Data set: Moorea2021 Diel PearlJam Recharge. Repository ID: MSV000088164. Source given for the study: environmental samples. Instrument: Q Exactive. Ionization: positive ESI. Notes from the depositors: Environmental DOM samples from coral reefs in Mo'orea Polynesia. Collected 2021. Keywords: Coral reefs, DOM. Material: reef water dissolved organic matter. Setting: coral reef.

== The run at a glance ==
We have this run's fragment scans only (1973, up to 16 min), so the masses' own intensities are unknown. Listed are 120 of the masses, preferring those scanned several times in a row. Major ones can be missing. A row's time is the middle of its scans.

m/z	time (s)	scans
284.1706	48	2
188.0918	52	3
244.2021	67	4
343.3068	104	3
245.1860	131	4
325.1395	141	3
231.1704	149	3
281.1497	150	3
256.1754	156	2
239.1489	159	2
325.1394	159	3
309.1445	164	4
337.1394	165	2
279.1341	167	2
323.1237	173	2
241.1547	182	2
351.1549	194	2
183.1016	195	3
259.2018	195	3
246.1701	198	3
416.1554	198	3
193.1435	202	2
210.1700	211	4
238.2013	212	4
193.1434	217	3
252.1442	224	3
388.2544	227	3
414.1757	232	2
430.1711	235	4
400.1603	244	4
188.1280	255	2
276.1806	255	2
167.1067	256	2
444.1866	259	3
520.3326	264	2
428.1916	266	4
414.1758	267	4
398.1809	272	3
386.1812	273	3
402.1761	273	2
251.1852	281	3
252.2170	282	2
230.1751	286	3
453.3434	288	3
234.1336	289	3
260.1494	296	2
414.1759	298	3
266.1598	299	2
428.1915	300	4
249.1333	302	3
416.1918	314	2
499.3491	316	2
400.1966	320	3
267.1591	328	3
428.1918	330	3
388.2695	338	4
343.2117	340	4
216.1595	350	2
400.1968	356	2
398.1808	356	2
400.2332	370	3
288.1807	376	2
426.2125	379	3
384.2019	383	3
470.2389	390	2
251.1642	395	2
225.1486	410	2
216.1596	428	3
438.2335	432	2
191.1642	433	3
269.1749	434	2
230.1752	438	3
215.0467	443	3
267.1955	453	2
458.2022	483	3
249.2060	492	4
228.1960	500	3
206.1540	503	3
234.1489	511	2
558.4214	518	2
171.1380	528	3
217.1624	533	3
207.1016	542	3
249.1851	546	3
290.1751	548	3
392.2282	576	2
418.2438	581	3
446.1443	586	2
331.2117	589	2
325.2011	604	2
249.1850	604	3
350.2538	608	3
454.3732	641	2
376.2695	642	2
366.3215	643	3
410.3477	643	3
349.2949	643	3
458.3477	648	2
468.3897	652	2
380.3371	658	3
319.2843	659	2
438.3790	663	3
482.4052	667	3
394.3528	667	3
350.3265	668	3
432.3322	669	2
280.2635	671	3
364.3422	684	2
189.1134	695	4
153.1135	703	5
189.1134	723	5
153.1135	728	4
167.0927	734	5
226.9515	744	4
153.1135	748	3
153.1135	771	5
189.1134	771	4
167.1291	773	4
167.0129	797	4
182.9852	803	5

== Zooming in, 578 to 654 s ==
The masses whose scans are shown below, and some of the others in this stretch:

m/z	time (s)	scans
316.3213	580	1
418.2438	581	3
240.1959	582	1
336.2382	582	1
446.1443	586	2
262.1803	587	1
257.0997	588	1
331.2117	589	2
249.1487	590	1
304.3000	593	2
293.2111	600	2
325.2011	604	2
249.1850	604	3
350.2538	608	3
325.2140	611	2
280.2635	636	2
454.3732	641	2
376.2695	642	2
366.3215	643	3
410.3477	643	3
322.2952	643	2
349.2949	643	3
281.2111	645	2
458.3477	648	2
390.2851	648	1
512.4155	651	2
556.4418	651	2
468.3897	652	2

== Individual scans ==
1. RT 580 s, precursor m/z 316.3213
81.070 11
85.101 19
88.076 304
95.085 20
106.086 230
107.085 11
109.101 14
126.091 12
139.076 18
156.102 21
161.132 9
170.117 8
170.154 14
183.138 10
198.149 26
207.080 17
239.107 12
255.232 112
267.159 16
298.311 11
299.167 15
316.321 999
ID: Ion formula C19H42NO2+; adduct and structure open.
Peak assignments:
- 85.101: C6H13+
- 95.085: C7H11+
- 109.101: C8H13+
- 170.154: C10H20NO+
- 316.321: C19H42NO2+ precursor

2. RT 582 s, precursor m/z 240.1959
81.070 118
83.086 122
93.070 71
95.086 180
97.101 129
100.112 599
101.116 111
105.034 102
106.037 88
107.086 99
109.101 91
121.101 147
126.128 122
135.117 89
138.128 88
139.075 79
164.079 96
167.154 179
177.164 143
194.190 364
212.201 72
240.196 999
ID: Ion formula C14H26NO2+; adduct and structure open.
Peak assignments:
- 81.070: C6H9+
- 83.086: C6H11+
- 93.070: C7H9+
- 95.086: C7H11+
- 97.101: C7H13+
- 100.112: C6H14N+
- 105.034: C7H5O+
- 107.086: C8H11+
- 109.101: C8H13+
- 121.101: C9H13+
- 126.128: C8H16N+
- 135.117: C10H15+
- 138.128: C9H16N+
- 139.075: C8H11O2+
- 177.164: C13H21+
- 194.190: C13H24N+
- 212.201: C13H26NO+
- 240.196: C14H26NO2+ precursor

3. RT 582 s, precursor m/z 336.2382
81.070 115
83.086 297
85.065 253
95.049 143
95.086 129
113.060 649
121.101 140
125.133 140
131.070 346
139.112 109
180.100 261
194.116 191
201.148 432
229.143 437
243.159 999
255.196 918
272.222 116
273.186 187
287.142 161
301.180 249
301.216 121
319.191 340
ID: Likely formula C16H30O6 ([M+NH4]+, ion C16H34NO6+).
Peak assignments:
- 81.070: C6H9+
- 83.086: C6H11+
- 85.065: C5H9O+
- 95.049: C6H7O+
- 95.086: C7H11+
- 113.060: C6H9O2+
- 121.101: C9H13+
- 125.133: C9H17+
- 131.070: C6H11O3+
- 139.112: C9H15O+
- 201.148: C11H21O3+
- 243.159: C13H23O4+
- 255.196: C15H27O3+
- 272.222: C15H30NO3+

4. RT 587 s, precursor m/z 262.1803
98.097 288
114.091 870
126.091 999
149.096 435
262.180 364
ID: Ion formula C16H24NO2+; adduct and structure open. May be an in-source fragment.
Peak assignments:
- 98.097: C6H12N+
- 114.091: C6H12NO+
- 126.091: C7H12NO+
- 149.096: C10H13O+
- 262.180: C16H24NO2+ precursor

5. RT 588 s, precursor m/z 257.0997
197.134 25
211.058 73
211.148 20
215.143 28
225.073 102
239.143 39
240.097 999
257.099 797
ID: Likely formula C16H16OS ([M+H]+, ion C16H17OS+).
Candidates for C16H16OS [M+H]+, with the chance of each:
- 3-ethyl-8-methyl-6H-benzo[c]thiochromene 5-oxide, CCc1ccc2c(c1)S(=O)Cc1cc(C)ccc1-2: 0.04
- 2,9,9-trimethylthioxanthene 10-oxide, Cc1ccc2c(c1)C(C)(C)c1ccccc1S2=O: 0.03
- CCc1ccc2c(c1)S(=O)c1cc(CC)ccc1-2 (in silico): 0.03
- not listed: 0.90
Peak assignments:
- 211.058: C14H11S+
- 225.073: C15H13S+
- 240.097: C16H16S+•
- 257.099: C16H17OS+ precursor

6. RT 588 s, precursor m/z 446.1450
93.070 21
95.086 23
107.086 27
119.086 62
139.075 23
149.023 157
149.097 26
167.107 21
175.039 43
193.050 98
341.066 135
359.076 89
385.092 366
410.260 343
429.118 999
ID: Likely formula C22H20O9 ([M+NH4]+, ion C22H24NO9+).
Candidates for C22H20O9 [M+NH4]+, with the chance of each:
- O=C1OCCOCCOC(=O)c2ccc(cc2)C(=O)OCCOC(=O)c2ccc1cc2: 0.26
- O=C1OCCOCCOC(=O)c2cccc(c2)C(=O)OCCOC(=O)c2cccc1c2: 0.12
- O=C1OCCOCCOC(=O)c2ccccc2C(=O)OCCOC(=O)c2ccccc21: 0.09
- not listed: 0.53
Peak assignments:
- 119.086: C9H11+
- 149.023: C8H5O3+
- 175.039: C10H7O3+
- 193.050: C10H9O4+
- 341.066: C18H13O7+
- 359.076: C18H15O8+
- 385.092: C20H17O8+
- 429.118: C22H21O9+

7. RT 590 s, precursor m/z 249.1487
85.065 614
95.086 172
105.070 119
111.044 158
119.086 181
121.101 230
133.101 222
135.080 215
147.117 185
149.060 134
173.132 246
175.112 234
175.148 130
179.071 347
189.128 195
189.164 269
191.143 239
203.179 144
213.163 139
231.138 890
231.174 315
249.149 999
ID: Ion formula C15H21O3+; adduct and structure open.
Peak assignments:
- 85.065: C5H9O+
- 95.086: C7H11+
- 105.070: C8H9+
- 111.044: C6H7O2+
- 119.086: C9H11+
- 121.101: C9H13+
- 133.101: C10H13+
- 135.080: C9H11O+
- 147.117: C11H15+
- 149.060: C9H9O2+
- 173.132: C13H17+
- 175.112: C12H15O+
- 175.148: C13H19+
- 179.071: C10H11O3+
- 189.128: C13H17O+
- 191.143: C13H19O+
- 231.138: C15H19O2+
- 249.149: C15H21O3+ precursor

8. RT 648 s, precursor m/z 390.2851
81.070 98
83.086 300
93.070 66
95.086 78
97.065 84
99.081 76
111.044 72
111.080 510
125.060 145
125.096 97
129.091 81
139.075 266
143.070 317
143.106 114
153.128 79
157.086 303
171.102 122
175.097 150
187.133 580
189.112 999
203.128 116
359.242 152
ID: Ion formula C20H40NO6+; adduct and structure open.
Peak assignments:
- 81.070: C6H9+
- 83.086: C6H11+
- 93.070: C7H9+
- 95.086: C7H11+
- 97.065: C6H9O+
- 99.081: C6H11O+
- 111.044: C6H7O2+
- 111.080: C7H11O+
- 125.060: C7H9O2+
- 125.096: C8H13O+
- 129.091: C7H13O2+
- 139.075: C8H11O2+
- 143.070: C7H11O3+
- 143.106: C8H15O2+
- 153.128: C10H17O+
- 157.086: C8H13O3+
- 171.102: C9H15O3+
- 175.097: C8H15O4+
- 187.133: C10H19O3+
- 189.112: C9H17O4+
- 203.128: C10H19O4+
- 359.242: C19H35O6+

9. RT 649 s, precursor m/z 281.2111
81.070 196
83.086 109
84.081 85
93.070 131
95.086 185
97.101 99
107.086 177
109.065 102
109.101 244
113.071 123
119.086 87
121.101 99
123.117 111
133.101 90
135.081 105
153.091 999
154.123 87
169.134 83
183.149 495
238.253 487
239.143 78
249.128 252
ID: Ion formula C17H29O3+; adduct and structure open.
Peak assignments:
- 81.070: C6H9+
- 83.086: C6H11+
- 93.070: C7H9+
- 95.086: C7H11+
- 97.101: C7H13+
- 107.086: C8H11+
- 109.065: C7H9O+
- 109.101: C8H13+
- 119.086: C9H11+
- 121.101: C9H13+
- 123.117: C9H15+
- 133.101: C10H13+
- 135.081: C9H11O+
- 153.091: C9H13O2+

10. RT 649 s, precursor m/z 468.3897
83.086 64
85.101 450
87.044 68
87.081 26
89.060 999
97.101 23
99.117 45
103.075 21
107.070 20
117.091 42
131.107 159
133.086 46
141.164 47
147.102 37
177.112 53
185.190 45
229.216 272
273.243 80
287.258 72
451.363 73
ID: Likely formula C24H50O7 ([M+NH4]+, ion C24H54NO7+). Likely class: Organooxygen compounds.
Peak assignments:
- 83.086: C6H11+
- 85.101: C6H13+
- 87.044: C4H7O2+
- 99.117: C7H15+
- 117.091: C6H13O2+
- 131.107: C7H15O2+
- 141.164: C10H21+
- 185.190: C12H25O+
- 229.216: C14H29O2+
- 451.363: C24H51O7+

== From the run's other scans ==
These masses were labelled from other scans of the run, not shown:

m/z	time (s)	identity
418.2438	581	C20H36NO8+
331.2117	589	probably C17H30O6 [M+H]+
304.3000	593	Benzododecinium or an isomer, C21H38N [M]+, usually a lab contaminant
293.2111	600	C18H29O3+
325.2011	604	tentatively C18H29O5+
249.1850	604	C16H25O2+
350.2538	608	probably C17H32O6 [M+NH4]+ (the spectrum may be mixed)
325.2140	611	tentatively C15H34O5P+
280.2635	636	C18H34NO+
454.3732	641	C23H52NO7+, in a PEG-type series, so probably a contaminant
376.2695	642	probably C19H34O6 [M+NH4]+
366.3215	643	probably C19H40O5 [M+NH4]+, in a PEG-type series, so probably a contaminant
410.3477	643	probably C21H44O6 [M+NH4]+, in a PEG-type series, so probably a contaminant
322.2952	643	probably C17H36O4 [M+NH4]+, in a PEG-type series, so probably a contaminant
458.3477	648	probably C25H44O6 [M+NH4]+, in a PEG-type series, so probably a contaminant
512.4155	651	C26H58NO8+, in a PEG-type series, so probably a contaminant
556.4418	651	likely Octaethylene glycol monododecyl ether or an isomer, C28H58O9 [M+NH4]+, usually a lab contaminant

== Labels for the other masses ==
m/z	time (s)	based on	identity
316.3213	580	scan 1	C19H42NO2+
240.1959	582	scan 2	C14H26NO2+
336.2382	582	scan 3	probably C16H30O6 [M+NH4]+
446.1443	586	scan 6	probably C22H20O9 [M+NH4]+
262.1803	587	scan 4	C16H24NO2+
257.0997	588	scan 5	probably C16H16OS [M+H]+
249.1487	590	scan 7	C15H21O3+
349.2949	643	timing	probably [M+H]+ of the molecule that gives 366.3215 (C19H40O5), in a PEG-type series, so probably a contaminant
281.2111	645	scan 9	C17H29O3+
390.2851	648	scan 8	C20H40NO6+
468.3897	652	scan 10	probably C24H50O7 [M+NH4]+, in a PEG-type series, so probably a contaminant

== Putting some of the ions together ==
- At 643 s, 2 masses probably come from one molecule, C19H40O5, in a PEG-type series, so probably a contaminant: 366.3215 [M+NH4]+ and 349.2949 [M+H]+.